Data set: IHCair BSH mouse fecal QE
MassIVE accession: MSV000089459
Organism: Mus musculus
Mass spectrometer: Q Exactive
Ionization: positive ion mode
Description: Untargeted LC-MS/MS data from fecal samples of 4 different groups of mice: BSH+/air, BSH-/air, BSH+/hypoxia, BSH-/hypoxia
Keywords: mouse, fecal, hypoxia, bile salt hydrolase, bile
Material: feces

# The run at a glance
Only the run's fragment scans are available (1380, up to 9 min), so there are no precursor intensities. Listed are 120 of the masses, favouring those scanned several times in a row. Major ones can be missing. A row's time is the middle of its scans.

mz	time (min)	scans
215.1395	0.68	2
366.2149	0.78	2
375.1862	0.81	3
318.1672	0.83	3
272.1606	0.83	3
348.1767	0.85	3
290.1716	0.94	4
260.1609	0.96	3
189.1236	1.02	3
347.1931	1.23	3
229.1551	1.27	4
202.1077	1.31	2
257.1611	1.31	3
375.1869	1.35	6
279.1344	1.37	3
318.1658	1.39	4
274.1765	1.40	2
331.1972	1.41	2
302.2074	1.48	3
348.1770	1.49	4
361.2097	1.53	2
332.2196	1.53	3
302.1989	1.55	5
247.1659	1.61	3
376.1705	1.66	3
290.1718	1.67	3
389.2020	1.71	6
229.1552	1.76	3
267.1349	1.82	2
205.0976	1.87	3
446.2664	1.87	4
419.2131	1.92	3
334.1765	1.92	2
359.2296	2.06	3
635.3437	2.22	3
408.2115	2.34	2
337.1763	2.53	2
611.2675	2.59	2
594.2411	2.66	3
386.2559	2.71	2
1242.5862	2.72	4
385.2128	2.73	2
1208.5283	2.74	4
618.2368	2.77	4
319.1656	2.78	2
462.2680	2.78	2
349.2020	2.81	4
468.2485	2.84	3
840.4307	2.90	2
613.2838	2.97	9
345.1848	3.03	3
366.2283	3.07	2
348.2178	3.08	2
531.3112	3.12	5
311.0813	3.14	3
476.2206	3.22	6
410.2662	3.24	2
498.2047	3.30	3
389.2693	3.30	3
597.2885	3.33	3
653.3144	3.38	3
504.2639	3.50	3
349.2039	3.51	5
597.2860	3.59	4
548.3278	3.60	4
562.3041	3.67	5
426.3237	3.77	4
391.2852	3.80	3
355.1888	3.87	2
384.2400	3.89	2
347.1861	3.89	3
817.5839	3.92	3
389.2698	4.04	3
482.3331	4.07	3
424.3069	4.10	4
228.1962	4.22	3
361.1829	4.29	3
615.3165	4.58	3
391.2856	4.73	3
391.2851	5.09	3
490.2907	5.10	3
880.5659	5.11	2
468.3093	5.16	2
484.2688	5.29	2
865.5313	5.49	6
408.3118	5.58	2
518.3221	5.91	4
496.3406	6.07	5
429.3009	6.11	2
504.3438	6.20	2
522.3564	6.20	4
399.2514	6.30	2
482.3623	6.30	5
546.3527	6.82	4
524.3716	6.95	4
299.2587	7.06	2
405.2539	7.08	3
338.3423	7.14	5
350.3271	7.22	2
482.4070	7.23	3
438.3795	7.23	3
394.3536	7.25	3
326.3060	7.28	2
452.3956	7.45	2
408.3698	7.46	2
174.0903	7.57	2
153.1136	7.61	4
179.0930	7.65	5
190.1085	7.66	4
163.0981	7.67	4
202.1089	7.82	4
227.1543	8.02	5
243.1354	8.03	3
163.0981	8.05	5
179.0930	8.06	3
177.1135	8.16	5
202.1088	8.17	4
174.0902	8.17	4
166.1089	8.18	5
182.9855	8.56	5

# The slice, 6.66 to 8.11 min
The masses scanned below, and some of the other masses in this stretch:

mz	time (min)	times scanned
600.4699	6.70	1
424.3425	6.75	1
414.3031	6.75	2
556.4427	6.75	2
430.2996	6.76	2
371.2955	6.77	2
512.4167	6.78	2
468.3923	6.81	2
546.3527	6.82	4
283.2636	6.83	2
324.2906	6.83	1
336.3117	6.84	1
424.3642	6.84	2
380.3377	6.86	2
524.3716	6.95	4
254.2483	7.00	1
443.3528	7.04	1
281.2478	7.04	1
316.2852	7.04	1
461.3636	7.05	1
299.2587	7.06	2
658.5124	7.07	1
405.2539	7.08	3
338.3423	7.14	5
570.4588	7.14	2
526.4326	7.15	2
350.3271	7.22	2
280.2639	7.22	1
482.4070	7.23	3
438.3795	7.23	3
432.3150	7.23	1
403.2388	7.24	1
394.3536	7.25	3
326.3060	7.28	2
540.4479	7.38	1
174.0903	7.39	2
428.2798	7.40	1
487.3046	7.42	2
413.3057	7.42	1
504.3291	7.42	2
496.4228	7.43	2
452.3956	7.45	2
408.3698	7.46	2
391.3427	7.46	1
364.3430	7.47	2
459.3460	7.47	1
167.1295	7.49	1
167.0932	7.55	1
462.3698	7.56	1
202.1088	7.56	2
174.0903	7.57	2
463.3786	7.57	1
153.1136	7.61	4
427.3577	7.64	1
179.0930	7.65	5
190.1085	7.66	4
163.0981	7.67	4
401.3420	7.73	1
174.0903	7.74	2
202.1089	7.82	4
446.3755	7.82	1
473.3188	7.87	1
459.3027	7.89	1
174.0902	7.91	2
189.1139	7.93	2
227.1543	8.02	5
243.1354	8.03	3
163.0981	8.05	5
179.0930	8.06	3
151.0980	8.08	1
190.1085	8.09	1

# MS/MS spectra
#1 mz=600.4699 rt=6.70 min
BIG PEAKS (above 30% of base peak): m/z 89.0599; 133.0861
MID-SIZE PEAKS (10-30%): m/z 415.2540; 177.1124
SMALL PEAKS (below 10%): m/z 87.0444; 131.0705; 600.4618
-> [M+NH4]+ of C30H62O10; probably Polidocanol, CCCCCCCCCCCCOCCOCCOCCOCCOCCOCCOCCOCCOCCO or a near isomer. Estimated probability 0.86.
Fragment ions:
  415.2540 C18H39O10+ (C12H27N lost)
  177.1124 C8H17O4+
  133.0861 C6H13O3+
  89.0599 C4H9O2+
  87.0444 C4H7O2+

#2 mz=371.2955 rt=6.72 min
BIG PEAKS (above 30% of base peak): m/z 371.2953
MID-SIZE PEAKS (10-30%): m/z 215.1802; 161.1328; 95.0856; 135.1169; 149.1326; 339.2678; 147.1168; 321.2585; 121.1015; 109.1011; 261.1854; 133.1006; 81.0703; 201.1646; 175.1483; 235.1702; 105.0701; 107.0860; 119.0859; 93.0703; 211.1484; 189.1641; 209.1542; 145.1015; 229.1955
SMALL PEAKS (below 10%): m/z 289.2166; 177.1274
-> The ion is C25H39O2+. Estimated probability 1.00.
Fragment ions:
  371.2953 C25H39O2+ (precursor)
  339.2678 C24H35O+ (CH4O lost)
  321.2585 C24H33+
  289.2166 C19H29O2+ (C6H10 lost)
  261.1854 C17H25O2+ (C8H14 lost)
  235.1702 C15H23O2+ (C10H16 lost)
  229.1955 C17H25+ (C8H14O2 lost)
  215.1802 C16H23+ (C9H16O2 lost)
  211.1484 C16H19+ (C9H20O2 lost)
  209.1542 C13H21O2+ (C12H18 lost)
  201.1646 C15H21+ (C10H18O2 lost)
  189.1641 C14H21+ (C11H18O2 lost)
  177.1274 C12H17O+ (C13H22O lost)
  175.1483 C13H19+ (C12H20O2 lost)
  161.1328 C12H17+
  149.1326 C11H17+
  147.1168 C11H15+
  145.1015 C11H13+
  135.1169 C10H15+
  133.1006 C10H13+
  121.1015 C9H13+
  119.0859 C9H11+
  109.1011 C8H13+
  107.0860 C8H11+
  105.0701 C8H9+
  95.0856 C7H11+
  93.0703 C7H9+
  81.0703 C6H9+

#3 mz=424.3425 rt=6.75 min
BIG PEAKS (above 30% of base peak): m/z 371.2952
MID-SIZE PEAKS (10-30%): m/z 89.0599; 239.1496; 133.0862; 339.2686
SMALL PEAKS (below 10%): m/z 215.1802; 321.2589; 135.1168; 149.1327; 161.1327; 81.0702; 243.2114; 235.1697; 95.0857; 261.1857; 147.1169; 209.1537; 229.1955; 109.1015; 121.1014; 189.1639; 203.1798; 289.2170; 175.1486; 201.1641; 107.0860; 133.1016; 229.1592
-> C25H46NO4+; most likely C25H42O4 as [M+NH4]+. No structure assigned. Estimated probability 0.93. Likely class: Steroids and steroid derivatives.
Possible structures for C25H42O4 [M+NH4]+ (probability):
  Methyl Deoxycholate, COC(=O)CCC(C)C1CCC2C3CCC4CC(O)CCC4(C)C3CC(O)C12C 11%
  COC(=O)CCC(C)C1CCC2C3C(O)CC4CC(O)CCC4(C)C3CCC12C 7%
  Homochenodeoxycholic acid, CC(CCCC(=O)O)C1CCC2C3C(O)CC4CC(O)CCC4(C)C3CCC12C 5%
  not listed 77%
Fragment ions:
  371.2952 C25H39O2+ (2 H2O + NH3 lost)
  339.2686 C24H35O+
  321.2589 C24H33+
  235.1697 C15H23O2+ (C10H23NO2 lost)
  229.1955 C17H25+
  215.1802 C16H23+
  209.1537 C13H21O2+
  203.1798 C15H23+
  189.1639 C14H21+
  161.1327 C12H17+
  149.1327 C11H17+
  147.1169 C11H15+
  135.1168 C10H15+
  121.1014 C9H13+
  109.1015 C8H13+
  95.0857 C7H11+
  81.0702 C6H9+

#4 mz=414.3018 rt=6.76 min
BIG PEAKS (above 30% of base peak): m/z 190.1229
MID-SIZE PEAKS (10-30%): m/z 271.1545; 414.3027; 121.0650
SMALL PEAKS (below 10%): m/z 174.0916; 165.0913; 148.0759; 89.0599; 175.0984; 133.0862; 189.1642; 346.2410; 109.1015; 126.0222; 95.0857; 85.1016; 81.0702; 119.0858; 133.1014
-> Formula candidates: C26H40NO3+ 0.30. By mass alone: 121.0650 C8H9O+, 89.0599 C4H9O2+.

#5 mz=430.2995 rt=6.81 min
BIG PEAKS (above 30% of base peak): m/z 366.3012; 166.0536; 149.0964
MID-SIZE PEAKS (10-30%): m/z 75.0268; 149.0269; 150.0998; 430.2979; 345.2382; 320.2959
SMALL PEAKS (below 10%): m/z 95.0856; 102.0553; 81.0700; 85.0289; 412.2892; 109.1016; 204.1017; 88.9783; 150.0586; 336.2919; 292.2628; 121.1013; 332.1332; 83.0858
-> C23H44NO4S+; most likely C23H43NO4S as [M+H]+. No structure assigned. Estimated probability 0.92. Likely class: Carboxylic acids and derivatives.
Fragment ions:
  430.2979 C23H44NO4S+ (precursor)
  366.3012 C22H40NO3+ (CH4OS lost)
  320.2959 C21H38NO+ (C2H6O3S lost)
  166.0536 C5H12NO3S+
  149.0964 C10H13O+
  149.0269 C5H9O3S+
  102.0553 C4H8NO2+
  95.0856 C7H11+
  75.0268 C3H7S+

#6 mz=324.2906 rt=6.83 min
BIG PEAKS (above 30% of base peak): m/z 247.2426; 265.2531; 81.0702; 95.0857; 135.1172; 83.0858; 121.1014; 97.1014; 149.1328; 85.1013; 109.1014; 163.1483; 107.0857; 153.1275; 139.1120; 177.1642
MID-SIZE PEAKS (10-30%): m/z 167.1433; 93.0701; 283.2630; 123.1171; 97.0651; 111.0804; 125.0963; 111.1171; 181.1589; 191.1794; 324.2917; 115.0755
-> The ion is C20H38NO2+. Estimated probability 0.98.
Fragment ions:
  324.2917 C20H38NO2+ (precursor)
  283.2630 C18H35O2+ (C2H3N lost)
  265.2531 C18H33O+ (C2H5NO lost)
  247.2426 C18H31+ (C2H7NO2 lost)
  191.1794 C14H23+ (C6H15NO2 lost)
  181.1589 C12H21O+ (C8H17NO lost)
  177.1642 C13H21+ (C7H17NO2 lost)
  167.1433 C11H19O+ (C9H19NO lost)
  163.1483 C12H19+ (C8H19NO2 lost)
  153.1275 C10H17O+ (C10H21NO lost)
  149.1328 C11H17+ (C9H21NO2 lost)
  139.1120 C9H15O+ (C11H23NO lost)
  135.1172 C10H15+ (C10H23NO2 lost)
  125.0963 C8H13O+ (C12H25NO lost)
  123.1171 C9H15+
  121.1014 C9H13+
  115.0755 C6H11O2+
  111.1171 C8H15+
  111.0804 C7H11O+
  109.1014 C8H13+
  107.0857 C8H11+
  97.1014 C7H13+
  97.0651 C6H9O+
  95.0857 C7H11+
  93.0701 C7H9+
  85.1013 C6H13+
  83.0858 C6H11+
  81.0702 C6H9+

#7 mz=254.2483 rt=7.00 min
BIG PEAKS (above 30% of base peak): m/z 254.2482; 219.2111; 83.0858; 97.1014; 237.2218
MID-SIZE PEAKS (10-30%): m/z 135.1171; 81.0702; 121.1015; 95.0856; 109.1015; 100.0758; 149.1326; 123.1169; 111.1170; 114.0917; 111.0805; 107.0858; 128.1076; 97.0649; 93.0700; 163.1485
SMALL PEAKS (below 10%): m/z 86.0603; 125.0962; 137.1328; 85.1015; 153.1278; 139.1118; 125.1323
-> C16H32NO+; most likely C16H31NO as [M+H]+. No structure assigned. Estimated probability 0.74. Likely class: Fatty Acyls.
Fragment ions:
  254.2482 C16H32NO+ (precursor)
  237.2218 C16H29O+ (NH3 lost)
  219.2111 C16H27+ (H2O + NH3 lost)
  153.1278 C10H17O+ (C6H15N lost)
  139.1118 C9H15O+ (C7H17N lost)
  137.1328 C10H17+ (C6H15NO lost)
  135.1171 C10H15+
  128.1076 C7H14NO+ (C9H18 lost)
  125.1323 C9H17+ (C7H15NO lost)
  125.0962 C8H13O+ (C8H19N lost)
  123.1169 C9H15+ (C7H17NO lost)
  121.1015 C9H13+
  114.0917 C6H12NO+ (C10H20 lost)
  111.1170 C8H15+ (C8H17NO lost)
  111.0805 C7H11O+ (C9H21N lost)
  109.1015 C8H13+ (C8H19NO lost)
  107.0858 C8H11+
  100.0758 C5H10NO+ (C11H22 lost)
  97.1014 C7H13+ (C9H19NO lost)
  97.0649 C6H9O+ (C10H23N lost)
  95.0856 C7H11+ (C9H21NO lost)
  93.0700 C7H9+
  86.0603 C4H8NO+ (C12H24 lost)
  85.1015 C6H13+ (C10H19NO lost)
  83.0858 C6H11+ (C10H21NO lost)
  81.0702 C6H9+ (C10H23NO lost)

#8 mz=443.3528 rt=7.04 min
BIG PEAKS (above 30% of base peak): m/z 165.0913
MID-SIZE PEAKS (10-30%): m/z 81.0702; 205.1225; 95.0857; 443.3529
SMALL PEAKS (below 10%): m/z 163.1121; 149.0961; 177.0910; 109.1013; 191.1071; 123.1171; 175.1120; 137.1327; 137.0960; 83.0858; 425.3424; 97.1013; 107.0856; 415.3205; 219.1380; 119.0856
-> The ion is C29H47O3+. Estimated probability 1.00.
Fragment ions:
  443.3529 C29H47O3+ (precursor)
  205.1225 C13H17O2+
  191.1071 C12H15O2+
  177.0910 C11H13O2+
  165.0913 C10H13O2+
  163.1121 C11H15O+
  149.0961 C10H13O+
  123.1171 C9H15+
  109.1013 C8H13+
  95.0857 C7H11+
  81.0702 C6H9+

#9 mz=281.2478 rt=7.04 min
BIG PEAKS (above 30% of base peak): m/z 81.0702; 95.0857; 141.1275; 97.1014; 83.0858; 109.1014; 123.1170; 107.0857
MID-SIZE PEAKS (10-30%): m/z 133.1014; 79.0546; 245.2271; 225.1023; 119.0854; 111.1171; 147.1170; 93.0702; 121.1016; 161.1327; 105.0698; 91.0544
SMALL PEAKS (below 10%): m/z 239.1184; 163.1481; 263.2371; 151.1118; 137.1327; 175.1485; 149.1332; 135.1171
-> The ion is C18H33O2+. Estimated probability 1.00.
Fragment ions:
  263.2371 C18H31O+ (H2O lost)
  245.2271 C18H29+ (2 H2O lost)
  163.1481 C12H19+ (C6H14O2 lost)
  151.1118 C10H15O+ (C8H18O lost)
  149.1332 C11H17+ (C7H16O2 lost)
  147.1170 C11H15+
  141.1275 C9H17O+ (C9H16O lost)
  137.1327 C10H17+ (C8H16O2 lost)
  135.1171 C10H15+ (C8H18O2 lost)
  133.1014 C10H13+
  123.1170 C9H15+ (C9H18O2 lost)
  121.1016 C9H13+ (C9H20O2 lost)
  119.0854 C9H11+
  111.1171 C8H15+ (C10H18O2 lost)
  109.1014 C8H13+ (C10H20O2 lost)
  107.0857 C8H11+ (C10H22O2 lost)
  105.0698 C8H9+
  97.1014 C7H13+ (C11H20O2 lost)
  95.0857 C7H11+ (C11H22O2 lost)
  93.0702 C7H9+ (C11H24O2 lost)
  91.0544 C7H7+
  83.0858 C6H11+ (C12H22O2 lost)
  81.0702 C6H9+
  79.0546 C6H7+

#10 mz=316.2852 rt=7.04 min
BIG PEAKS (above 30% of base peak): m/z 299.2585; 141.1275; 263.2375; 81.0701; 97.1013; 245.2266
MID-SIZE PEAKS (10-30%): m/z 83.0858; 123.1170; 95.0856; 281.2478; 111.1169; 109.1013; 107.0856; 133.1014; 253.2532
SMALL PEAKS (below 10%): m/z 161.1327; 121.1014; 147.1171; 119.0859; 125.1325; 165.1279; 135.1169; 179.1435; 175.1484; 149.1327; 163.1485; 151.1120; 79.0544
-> The ion is C18H38NO3+. Estimated probability 1.00. Likely class: Fatty Acyls.
Fragment ions:
  299.2585 C18H35O3+ (NH3 lost)
  281.2478 C18H33O2+ (H2O + NH3 lost)
  263.2375 C18H31O+ (2 H2O + NH3 lost)
  253.2532 C17H33O+ (CH5NO2 lost)
  245.2266 C18H29+
  165.1279 C11H17O+
  163.1485 C12H19+
  161.1327 C12H17+
  151.1120 C10H15O+
  149.1327 C11H17+
  147.1171 C11H15+
  141.1275 C9H17O+ (C9H21NO2 lost)
  135.1169 C10H15+
  133.1014 C10H13+
  125.1325 C9H17+ (C9H21NO3 lost)
  123.1170 C9H15+
  121.1014 C9H13+
  119.0859 C9H11+
  111.1169 C8H15+
  109.1013 C8H13+
  107.0856 C8H11+
  97.1013 C7H13+
  95.0856 C7H11+
  83.0858 C6H11+
  81.0701 C6H9+
  79.0544 C6H7+

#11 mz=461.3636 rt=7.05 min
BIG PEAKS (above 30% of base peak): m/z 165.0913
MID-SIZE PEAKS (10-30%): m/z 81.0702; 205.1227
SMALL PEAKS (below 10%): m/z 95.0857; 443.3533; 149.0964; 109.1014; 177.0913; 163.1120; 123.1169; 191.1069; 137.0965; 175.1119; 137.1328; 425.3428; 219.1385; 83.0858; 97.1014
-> The ion is C29H49O4+. Estimated probability 1.00.
Fragment ions:
  443.3533 C29H47O3+ (H2O lost)
  205.1227 C13H17O2+
  191.1069 C12H15O2+
  177.0913 C11H13O2+
  165.0913 C10H13O2+
  163.1120 C11H15O+
  149.0964 C10H13O+
  123.1169 C9H15+
  109.1014 C8H13+
  95.0857 C7H11+
  81.0702 C6H9+

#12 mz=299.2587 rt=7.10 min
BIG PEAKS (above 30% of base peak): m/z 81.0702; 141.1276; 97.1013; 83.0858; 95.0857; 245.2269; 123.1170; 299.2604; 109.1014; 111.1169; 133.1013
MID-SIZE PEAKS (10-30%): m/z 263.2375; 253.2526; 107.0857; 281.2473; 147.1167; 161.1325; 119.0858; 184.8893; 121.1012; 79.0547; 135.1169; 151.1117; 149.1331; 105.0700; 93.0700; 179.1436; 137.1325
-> The ion is C18H35O3+. Estimated probability 1.00.
Fragment ions:
  299.2604 C18H35O3+ (precursor)
  281.2473 C18H33O2+ (H2O lost)
  263.2375 C18H31O+ (2 H2O lost)
  253.2526 C17H33O+ (CH2O2 lost)
  245.2269 C18H29+ (3 H2O lost)
  161.1325 C12H17+
  151.1117 C10H15O+
  149.1331 C11H17+
  147.1167 C11H15+
  141.1276 C9H17O+ (C9H18O2 lost)
  137.1325 C10H17+ (C8H18O3 lost)
  135.1169 C10H15+
  133.1013 C10H13+
  123.1170 C9H15+ (C9H20O3 lost)
  121.1012 C9H13+
  119.0858 C9H11+
  111.1169 C8H15+ (C10H20O3 lost)
  109.1014 C8H13+ (C10H22O3 lost)
  107.0857 C8H11+
  105.0700 C8H9+
  97.1013 C7H13+
  95.0857 C7H11+
  93.0700 C7H9+
  83.0858 C6H11+
  81.0702 C6H9+
  79.0547 C6H7+

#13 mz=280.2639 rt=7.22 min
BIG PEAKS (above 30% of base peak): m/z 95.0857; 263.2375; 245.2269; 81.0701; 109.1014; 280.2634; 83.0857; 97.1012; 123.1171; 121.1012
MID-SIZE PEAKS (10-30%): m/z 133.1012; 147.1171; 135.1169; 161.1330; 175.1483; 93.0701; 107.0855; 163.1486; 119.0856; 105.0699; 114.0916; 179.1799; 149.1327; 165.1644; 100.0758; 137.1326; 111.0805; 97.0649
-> The ion is C18H34NO+. Estimated probability 0.99.
Fragment ions:
  280.2634 C18H34NO+ (precursor)
  263.2375 C18H31O+ (NH3 lost)
  245.2269 C18H29+ (H2O + NH3 lost)
  179.1799 C13H23+ (C5H11NO lost)
  165.1644 C12H21+ (C6H13NO lost)
  163.1486 C12H19+ (C6H15NO lost)
  149.1327 C11H17+ (C7H17NO lost)
  147.1171 C11H15+
  137.1326 C10H17+ (C8H17NO lost)
  135.1169 C10H15+ (C8H19NO lost)
  133.1012 C10H13+
  123.1171 C9H15+ (C9H19NO lost)
  121.1012 C9H13+ (C9H21NO lost)
  119.0856 C9H11+
  114.0916 C6H12NO+ (C12H22 lost)
  111.0805 C7H11O+ (C11H23N lost)
  109.1014 C8H13+ (C10H21NO lost)
  107.0855 C8H11+ (C10H23NO lost)
  105.0699 C8H9+
  100.0758 C5H10NO+ (C13H24 lost)
  97.1012 C7H13+ (C11H21NO lost)
  97.0649 C6H9O+ (C12H25N lost)
  95.0857 C7H11+ (C11H23NO lost)
  93.0701 C7H9+ (C11H25NO lost)
  83.0857 C6H11+ (C12H23NO lost)
  81.0701 C6H9+ (C12H25NO lost)

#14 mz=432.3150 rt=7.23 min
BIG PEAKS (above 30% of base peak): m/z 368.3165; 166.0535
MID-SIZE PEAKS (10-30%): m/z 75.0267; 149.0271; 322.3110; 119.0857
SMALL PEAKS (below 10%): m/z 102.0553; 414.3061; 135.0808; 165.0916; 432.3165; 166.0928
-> C23H46NO4S+; most likely C23H45NO4S as [M+H]+. No structure assigned. Estimated probability 0.98. Likely class: Carboxylic acids and derivatives.
Possible structures for C23H45NO4S [M+H]+ (probability):
  4-methylsulfinyl-2-(octadecanoylamino)butanoic acid, CCCCCCCCCCCCCCCCCC(=O)NC(CCS(C)=O)C(=O)O (in silico) 13%
  not listed 87%
Fragment ions:
  432.3165 C23H46NO4S+ (precursor)
  414.3061 C23H44NO3S+ (H2O lost)
  368.3165 C22H42NO3+ (CH4OS lost)
  322.3110 C21H40NO+ (C2H6O3S lost)
  166.0535 C5H12NO3S+
  165.0916 C10H13O2+
  149.0271 C5H9O3S+
  135.0808 C9H11O+
  119.0857 C9H11+
  102.0553 C4H8NO2+
  75.0267 C3H7S+

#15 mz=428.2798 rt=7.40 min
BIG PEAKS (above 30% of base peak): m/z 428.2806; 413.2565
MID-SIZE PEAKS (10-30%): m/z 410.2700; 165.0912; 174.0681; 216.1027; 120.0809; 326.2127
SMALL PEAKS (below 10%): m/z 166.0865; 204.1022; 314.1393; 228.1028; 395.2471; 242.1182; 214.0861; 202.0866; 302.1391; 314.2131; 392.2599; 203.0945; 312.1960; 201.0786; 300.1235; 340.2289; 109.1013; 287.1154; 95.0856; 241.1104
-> The ion is C26H38NO4+. Estimated probability 0.95.
Fragment ions:
  428.2806 C26H38NO4+ (precursor)
  413.2565 C25H35NO4+•
  410.2700 C26H36NO3+ (H2O lost)
  395.2471 C25H33NO3+•
  392.2599 C26H34NO2+ (2 H2O lost)
  340.2289 C22H30NO2+ (C4H8O2 lost)
  326.2127 C21H28NO2+ (C5H10O2 lost)
  314.2131 C20H28NO2+ (C6H10O2 lost)
  314.1393 C18H20NO4+ (C8H18 lost)
  312.1960 C20H26NO2+ (C6H12O2 lost)
  302.1391 C17H20NO4+ (C9H18 lost)
  300.1235 C17H18NO4+ (C9H20 lost)
  242.1182 C15H16NO2+ (C11H22O2 lost)
  228.1028 C14H14NO2+
  216.1027 C13H14NO2+
  214.0861 C13H12NO2+
  204.1022 C12H14NO2+
  202.0866 C12H12NO2+
  174.0681 C11H10O2+•
  166.0865 C9H12NO2+
  165.0912 C10H13O2+
  120.0809 C8H10N+
  109.1013 C8H13+
  95.0856 C7H11+

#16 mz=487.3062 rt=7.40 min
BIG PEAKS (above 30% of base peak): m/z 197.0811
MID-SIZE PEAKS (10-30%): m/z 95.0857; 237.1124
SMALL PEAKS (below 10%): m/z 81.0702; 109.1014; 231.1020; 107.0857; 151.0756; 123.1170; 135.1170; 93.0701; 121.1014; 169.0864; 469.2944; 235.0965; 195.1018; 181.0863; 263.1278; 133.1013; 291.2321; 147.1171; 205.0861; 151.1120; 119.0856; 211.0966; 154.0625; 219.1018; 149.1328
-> The ion is C29H43O6+. Estimated probability 1.00. Likely class: Prenol lipids.
Fragment ions:
  469.2944 C29H41O5+ (H2O lost)
  237.1124 C13H17O4+
  235.0965 C13H15O4+
  231.1020 C14H15O3+
  197.0811 C10H13O4+
  195.1018 C11H15O3+
  169.0864 C9H13O3+
  151.0756 C9H11O2+
  135.1170 C10H15+
  123.1170 C9H15+
  121.1014 C9H13+
  109.1014 C8H13+
  107.0857 C8H11+
  95.0857 C7H11+
  93.0701 C7H9+
  81.0702 C6H9+

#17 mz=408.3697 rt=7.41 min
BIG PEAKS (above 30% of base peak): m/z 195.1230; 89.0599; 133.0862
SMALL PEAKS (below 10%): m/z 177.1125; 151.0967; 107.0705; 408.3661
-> [M+NH4]+ of C22H46O5; a weak lead is 2-[2-[2-(2-tetradecoxyethoxy)ethoxy]ethoxy]ethanol, CCCCCCCCCCCCCCOCCOCCOCCOCCO or something close to it. Estimated probability 0.64. Likely class: Organooxygen compounds.
Fragment ions:
  408.3661 C22H50NO5+ (precursor)
  195.1230 C8H19O5+
  151.0967 C6H15O4+
  107.0705 C4H11O3+

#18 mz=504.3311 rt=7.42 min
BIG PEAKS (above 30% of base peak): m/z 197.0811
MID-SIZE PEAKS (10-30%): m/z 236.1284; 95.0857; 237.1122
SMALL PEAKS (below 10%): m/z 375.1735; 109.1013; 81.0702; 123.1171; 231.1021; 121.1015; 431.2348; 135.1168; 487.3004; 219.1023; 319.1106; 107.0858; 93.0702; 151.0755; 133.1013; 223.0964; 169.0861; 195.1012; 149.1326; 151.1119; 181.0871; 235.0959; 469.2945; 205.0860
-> C29H46NO6+; most likely C29H42O6 as [M+NH4]+. No structure assigned. Estimated probability 0.87.
Fragment ions:
  237.1122 C13H17O4+
  236.1284 C13H18NO3+
  231.1021 C14H15O3+
  219.1023 C13H15O3+
  197.0811 C10H13O4+
  151.0755 C9H11O2+
  135.1168 C10H15+
  133.1013 C10H13+
  123.1171 C9H15+
  121.1015 C9H13+
  109.1013 C8H13+
  107.0858 C8H11+
  95.0857 C7H11+
  93.0702 C7H9+
  81.0702 C6H9+

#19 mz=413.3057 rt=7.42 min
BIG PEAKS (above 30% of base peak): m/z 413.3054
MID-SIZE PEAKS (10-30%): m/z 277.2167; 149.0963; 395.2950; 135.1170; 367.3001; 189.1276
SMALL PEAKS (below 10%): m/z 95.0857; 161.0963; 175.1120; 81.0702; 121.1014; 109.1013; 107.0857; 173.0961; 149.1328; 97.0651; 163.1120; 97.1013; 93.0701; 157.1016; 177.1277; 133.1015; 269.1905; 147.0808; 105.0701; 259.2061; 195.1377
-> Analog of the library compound (CC(CCC(=O)O)C1CCC2C3=CC=C4CC(=O)CCC4(C)C3CCC21C); mass difference +42.0470, +C3H6. Likely C27H40O3, observed as [M+H]+. The formula is firmer than the structure.
Fragment ions:
  413.3054 C27H41O3+ (precursor)
  395.2950 C27H39O2+ (H2O lost)
  277.2167 C18H29O2+ (C9H12O lost)
  259.2061 C18H27O+ (C9H14O2 lost)
  195.1377 C12H19O2+
  189.1276 C13H17O+
  177.1277 C12H17O+
  175.1120 C12H15O+
  173.0961 C12H13O+
  163.1120 C11H15O+
  161.0963 C11H13O+
  157.1016 C12H13+
  149.1328 C11H17+
  149.0963 C10H13O+
  147.0808 C10H11O+
  135.1170 C10H15+
  133.1015 C10H13+
  121.1014 C9H13+
  107.0857 C8H11+
  105.0701 C8H9+
  97.0651 C6H9O+
  95.0857 C7H11+

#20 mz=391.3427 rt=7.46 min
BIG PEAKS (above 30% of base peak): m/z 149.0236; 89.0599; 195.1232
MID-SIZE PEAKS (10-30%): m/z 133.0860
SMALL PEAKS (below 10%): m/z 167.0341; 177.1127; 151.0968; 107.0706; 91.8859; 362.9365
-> Appears at about the same time as scan 17, and the two masses fit one molecule, C22H46O5, as [M+NH4]+ there and [M+H]+ here. So this ion is probably C22H47O5+.

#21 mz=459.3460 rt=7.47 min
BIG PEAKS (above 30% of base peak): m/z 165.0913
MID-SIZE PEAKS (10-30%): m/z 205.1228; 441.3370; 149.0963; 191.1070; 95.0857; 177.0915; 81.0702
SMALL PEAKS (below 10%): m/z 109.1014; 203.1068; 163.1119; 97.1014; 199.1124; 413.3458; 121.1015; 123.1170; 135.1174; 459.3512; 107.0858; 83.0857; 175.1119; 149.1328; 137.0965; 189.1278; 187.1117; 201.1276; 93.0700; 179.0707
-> C29H47O4+; most likely C29H46O4 as [M+H]+. No structure assigned. Estimated probability 0.74. Likely class: Prenol lipids.
Possible structures for C29H46O4 [M+H]+ (probability):
  CC(=CCCC(C)CCCC(C)CCCC1(C)CCc2c(C)c(O)c(C)c(C)c2O1)C(=O)O (in silico) 14%
  Cc1c(C)c2c(c(C=O)c1O)CCC(C)(C(=O)CCC(C)CCCC(C)CCCC(C)C)O2 10%
  not listed 76%
Fragment ions:
  459.3512 C29H47O4+ (precursor)
  441.3370 C29H45O3+ (H2O lost)
  205.1228 C13H17O2+
  203.1068 C13H15O2+
  199.1124 C14H15O+
  191.1070 C12H15O2+
  177.0915 C11H13O2+
  165.0913 C10H13O2+
  163.1119 C11H15O+
  149.0963 C10H13O+
  135.1174 C10H15+
  123.1170 C9H15+
  121.1015 C9H13+
  109.1014 C8H13+
  107.0858 C8H11+
  97.1014 C7H13+
  95.0857 C7H11+
  83.0857 C6H11+
  81.0702 C6H9+

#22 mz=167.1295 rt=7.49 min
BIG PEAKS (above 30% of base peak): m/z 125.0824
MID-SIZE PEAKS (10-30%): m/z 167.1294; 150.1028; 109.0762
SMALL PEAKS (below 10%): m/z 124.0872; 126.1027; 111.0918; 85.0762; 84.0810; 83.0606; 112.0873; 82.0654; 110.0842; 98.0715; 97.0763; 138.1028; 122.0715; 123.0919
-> C8H15N4+; most likely C8H14N4 as [M+H]+. No structure assigned. Estimated probability 0.89.
Fragment ions:
  167.1294 C8H15N4+ (precursor)
  150.1028 C8H12N3+ (NH3 lost)
  126.1027 C6H12N3+ (C2H3N lost)
  125.0824 C5H9N4+ (C3H6 lost)
  124.0872 C6H10N3+ (C2H5N lost)
  111.0918 C6H11N2+ (C2H4N2 lost)
  109.0762 C6H9N2+ (C2H6N2 lost)
  85.0762 C4H9N2+ (C4H6N2 lost)

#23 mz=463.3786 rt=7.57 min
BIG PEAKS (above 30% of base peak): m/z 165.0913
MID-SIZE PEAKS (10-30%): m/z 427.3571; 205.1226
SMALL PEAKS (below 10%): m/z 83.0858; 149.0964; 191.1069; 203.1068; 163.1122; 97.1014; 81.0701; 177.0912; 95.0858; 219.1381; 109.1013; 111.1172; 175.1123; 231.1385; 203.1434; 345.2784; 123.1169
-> C29H51O4+; most likely C29H50O4 as [M+H]+. No structure assigned. Estimated probability 0.97.
Possible structures for C29H50O4 [M+H]+ (probability):
  Cc1c(C)c2c(c(C)c1O)CCC(C)(CCCC(C)CCCC(C)(O)CCCC(C)(C)O)O2 24%
  Cc1c(C)c2c(c(C)c1O)CCC(C)(CCCC(C)CC(O)CC(C)CCCC(C)(C)O)O2 9%
  not listed 67%
Fragment ions:
  427.3571 C29H47O2+ (2 H2O lost)
  219.1381 C14H19O2+
  205.1226 C13H17O2+
  203.1068 C13H15O2+
  191.1069 C12H15O2+
  177.0912 C11H13O2+
  165.0913 C10H13O2+
  163.1122 C11H15O+
  149.0964 C10H13O+
  97.1014 C7H13+
  95.0858 C7H11+
  83.0858 C6H11+
  81.0701 C6H9+

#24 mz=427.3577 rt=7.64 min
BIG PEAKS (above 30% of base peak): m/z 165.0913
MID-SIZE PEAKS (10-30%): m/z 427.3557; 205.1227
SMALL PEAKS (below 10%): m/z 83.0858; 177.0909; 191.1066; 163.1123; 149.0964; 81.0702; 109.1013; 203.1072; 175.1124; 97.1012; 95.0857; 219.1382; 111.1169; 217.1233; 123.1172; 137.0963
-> Comes out with scan 23, and together they fit one molecule, C29H50O4, as [M+H]+ there and [M+H-2H2O]+ here. The ion is then C29H47O2+.
Fragment ions:
  427.3557 C29H47O2+ (precursor)
  205.1227 C13H17O2+
  203.1072 C13H15O2+
  191.1066 C12H15O2+
  177.0909 C11H13O2+
  165.0913 C10H13O2+
  163.1123 C11H15O+
  149.0964 C10H13O+
  109.1013 C8H13+
  83.0858 C6H11+
  81.0702 C6H9+

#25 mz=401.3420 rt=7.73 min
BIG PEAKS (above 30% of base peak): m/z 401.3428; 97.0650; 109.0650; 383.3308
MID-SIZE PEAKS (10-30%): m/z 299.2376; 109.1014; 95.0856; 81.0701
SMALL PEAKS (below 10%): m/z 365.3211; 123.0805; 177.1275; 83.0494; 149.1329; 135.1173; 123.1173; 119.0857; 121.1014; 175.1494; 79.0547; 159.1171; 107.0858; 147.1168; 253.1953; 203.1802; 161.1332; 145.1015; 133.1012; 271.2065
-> The ion is C27H45O2+. Estimated probability 1.00. Likely class: Steroids and steroid derivatives.
Fragment ions:
  401.3428 C27H45O2+ (precursor)
  383.3308 C27H43O+ (H2O lost)
  365.3211 C27H41+ (2 H2O lost)
  299.2376 C21H31O+ (C6H14O lost)
  271.2065 C19H27O+ (C8H18O lost)
  203.1802 C15H23+ (C12H22O2 lost)
  177.1275 C12H17O+
  175.1494 C13H19+
  161.1332 C12H17+
  159.1171 C12H15+
  149.1329 C11H17+
  147.1168 C11H15+
  145.1015 C11H13+
  135.1173 C10H15+
  133.1012 C10H13+
  123.1173 C9H15+
  123.0805 C8H11O+
  121.1014 C9H13+
  119.0857 C9H11+
  109.1014 C8H13+
  109.0650 C7H9O+
  107.0858 C8H11+
  97.0650 C6H9O+
  95.0856 C7H11+
  83.0494 C5H7O+
  81.0701 C6H9+
  79.0547 C6H7+

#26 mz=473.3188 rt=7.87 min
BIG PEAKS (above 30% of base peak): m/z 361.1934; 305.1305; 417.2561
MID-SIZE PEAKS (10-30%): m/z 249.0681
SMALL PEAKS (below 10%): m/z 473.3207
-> C29H46O3P+; most likely C29H45O3P as [M+H]+. No structure assigned. Estimated probability 0.92. Likely class: Benzene and substituted derivatives.
Possible structures for C29H45O3P [M+H]+ (probability):
  CC(C)(C)c1ccc(OP(C)(=O)Oc2ccc(C(C)(C)C)cc2C(C)(C)C)c(C(C)(C)C)c1 25%
  bis(2,4-ditert-butylphenyl) methyl phosphite, COP(Oc1ccc(C(C)(C)C)cc1C(C)(C)C)Oc1ccc(C(C)(C)C)cc1C(C)(C)C 14%
  Cc1cc(C(C)(C)C)c(OP(O)Oc2ccc(C(C)(C)C)cc2C(C)(C)C)c(C(C)(C)C)c1 11%
  not listed 50%
Fragment ions:
  473.3207 C29H46O3P+ (precursor)
  417.2561 C25H38O3P+ (C4H8 lost)
  361.1934 C21H30O3P+ (C8H16 lost)
  305.1305 C17H22O3P+ (C12H24 lost)
  249.0681 C13H14O3P+

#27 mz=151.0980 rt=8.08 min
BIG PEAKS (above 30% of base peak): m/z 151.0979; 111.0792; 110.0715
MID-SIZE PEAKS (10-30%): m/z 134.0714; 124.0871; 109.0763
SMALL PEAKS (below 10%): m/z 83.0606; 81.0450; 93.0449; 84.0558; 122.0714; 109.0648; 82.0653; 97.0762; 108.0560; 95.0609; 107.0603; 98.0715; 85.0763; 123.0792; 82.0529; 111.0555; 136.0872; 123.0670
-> The ion is C7H11N4+. Estimated probability 0.99.
Fragment ions:
  151.0979 C7H11N4+ (precursor)
  134.0714 C7H8N3+ (NH3 lost)
  124.0871 C6H10N3+ (HCN lost)
  122.0714 C6H8N3+ (CH3N lost)
  110.0715 C5H8N3+ (C2H3N lost)
  109.0763 C6H9N2+ (CH2N2 lost)
  93.0449 C5H5N2+ (C2H6N2 lost)
  84.0558 C3H6N3+ (C4H5N lost)
  83.0606 C4H7N2+ (C3H4N2 lost)
  82.0653 C5H8N+ (C2H3N3 lost)
  81.0450 C4H5N2+ (C3H6N2 lost)

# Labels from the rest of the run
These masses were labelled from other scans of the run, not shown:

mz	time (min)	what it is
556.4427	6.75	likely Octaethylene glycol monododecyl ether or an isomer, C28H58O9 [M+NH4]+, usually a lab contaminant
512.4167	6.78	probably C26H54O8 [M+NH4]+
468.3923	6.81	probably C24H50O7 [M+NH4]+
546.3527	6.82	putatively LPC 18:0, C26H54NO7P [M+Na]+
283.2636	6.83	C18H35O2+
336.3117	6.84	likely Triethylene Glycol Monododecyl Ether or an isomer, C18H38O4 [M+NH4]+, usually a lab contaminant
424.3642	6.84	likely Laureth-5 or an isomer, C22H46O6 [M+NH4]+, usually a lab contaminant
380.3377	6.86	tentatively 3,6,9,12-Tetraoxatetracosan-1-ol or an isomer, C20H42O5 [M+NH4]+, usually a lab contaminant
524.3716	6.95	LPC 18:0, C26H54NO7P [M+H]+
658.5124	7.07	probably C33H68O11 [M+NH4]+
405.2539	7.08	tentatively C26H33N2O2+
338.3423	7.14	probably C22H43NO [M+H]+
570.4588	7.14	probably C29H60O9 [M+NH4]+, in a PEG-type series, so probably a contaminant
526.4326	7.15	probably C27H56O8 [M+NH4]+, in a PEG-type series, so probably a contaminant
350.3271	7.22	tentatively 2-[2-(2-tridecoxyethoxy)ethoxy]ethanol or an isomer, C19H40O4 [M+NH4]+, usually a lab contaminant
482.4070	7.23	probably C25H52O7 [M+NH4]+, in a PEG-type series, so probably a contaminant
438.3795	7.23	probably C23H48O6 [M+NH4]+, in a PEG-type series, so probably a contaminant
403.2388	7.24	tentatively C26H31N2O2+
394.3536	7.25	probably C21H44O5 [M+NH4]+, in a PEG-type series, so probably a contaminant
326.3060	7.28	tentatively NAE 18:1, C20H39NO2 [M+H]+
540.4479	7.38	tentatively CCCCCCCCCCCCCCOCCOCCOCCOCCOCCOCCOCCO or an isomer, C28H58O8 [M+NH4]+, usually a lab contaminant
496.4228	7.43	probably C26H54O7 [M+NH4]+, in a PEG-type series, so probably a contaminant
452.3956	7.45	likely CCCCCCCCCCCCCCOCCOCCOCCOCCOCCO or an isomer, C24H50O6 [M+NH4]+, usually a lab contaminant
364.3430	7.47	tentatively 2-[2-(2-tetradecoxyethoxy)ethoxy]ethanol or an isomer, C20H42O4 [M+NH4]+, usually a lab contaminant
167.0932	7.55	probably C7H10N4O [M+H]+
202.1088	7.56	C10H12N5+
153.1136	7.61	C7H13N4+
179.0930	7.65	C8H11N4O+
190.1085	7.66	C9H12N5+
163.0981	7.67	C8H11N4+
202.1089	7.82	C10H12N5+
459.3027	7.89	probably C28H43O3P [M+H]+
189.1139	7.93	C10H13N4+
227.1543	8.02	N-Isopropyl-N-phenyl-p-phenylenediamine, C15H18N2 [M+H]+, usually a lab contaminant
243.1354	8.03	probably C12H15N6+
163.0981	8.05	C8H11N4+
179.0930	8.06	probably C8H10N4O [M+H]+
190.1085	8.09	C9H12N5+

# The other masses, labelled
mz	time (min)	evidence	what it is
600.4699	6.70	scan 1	likely Polidocanol or an isomer, C30H62O10 [M+NH4]+, usually a lab contaminant
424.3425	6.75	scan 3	probably C25H42O4 [M+NH4]+
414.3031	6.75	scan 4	unlabelled
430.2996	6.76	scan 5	probably C23H43NO4S [M+H]+
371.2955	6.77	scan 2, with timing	probably [M+H-2H2O]+ of the molecule that gives 424.3425 (C25H42O4)
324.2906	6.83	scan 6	C20H38NO2+
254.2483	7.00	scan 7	probably C16H31NO [M+H]+
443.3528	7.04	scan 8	C29H47O3+
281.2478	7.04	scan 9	C18H33O2+
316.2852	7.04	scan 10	C18H38NO3+
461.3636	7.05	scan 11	C29H49O4+
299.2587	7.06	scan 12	C18H35O3+
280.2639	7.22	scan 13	C18H34NO+
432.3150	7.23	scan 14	probably C23H45NO4S [M+H]+
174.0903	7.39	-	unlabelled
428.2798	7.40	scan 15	C26H38NO4+
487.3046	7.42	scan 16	C29H43O6+
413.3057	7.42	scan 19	probably C27H40O3 [M+H]+
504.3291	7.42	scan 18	probably C29H42O6 [M+NH4]+
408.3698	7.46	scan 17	tentatively 2-[2-[2-(2-tetradecoxyethoxy)ethoxy]ethoxy]ethanol or an isomer, C22H46O5 [M+NH4]+, usually a lab contaminant
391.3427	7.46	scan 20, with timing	probably [M+H]+ of the molecule that gives 408.3698 (C22H46O5), usually a lab contaminant
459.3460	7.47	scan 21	probably C29H46O4 [M+H]+
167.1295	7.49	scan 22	probably C8H14N4 [M+H]+
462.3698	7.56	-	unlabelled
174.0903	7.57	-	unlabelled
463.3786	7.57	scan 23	probably C29H50O4 [M+H]+
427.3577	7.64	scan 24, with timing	probably [M+H-2H2O]+ of the molecule that gives 463.3786 (C29H50O4)
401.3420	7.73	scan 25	C27H45O2+
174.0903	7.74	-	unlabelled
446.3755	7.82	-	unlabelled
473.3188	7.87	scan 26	probably C29H45O3P [M+H]+
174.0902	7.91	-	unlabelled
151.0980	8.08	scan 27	C7H11N4+

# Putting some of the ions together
- At 6.75 min, 2 masses probably come from one molecule, C25H42O4: 424.3425 [M+NH4]+ and 371.2955 [M+H-2H2O]+.
- At 7.46 min, 2 masses probably come from one molecule, tentatively 2-[2-[2-(2-tetradecoxyethoxy)ethoxy]ethoxy]ethanol or an isomer (C22H46O5), usually a lab contaminant: 408.3698 [M+NH4]+ and 391.3427 [M+H]+.
- At 7.57 min, 2 masses probably come from one molecule, C29H50O4: 463.3786 [M+H]+ and 427.3577 [M+H-2H2O]+.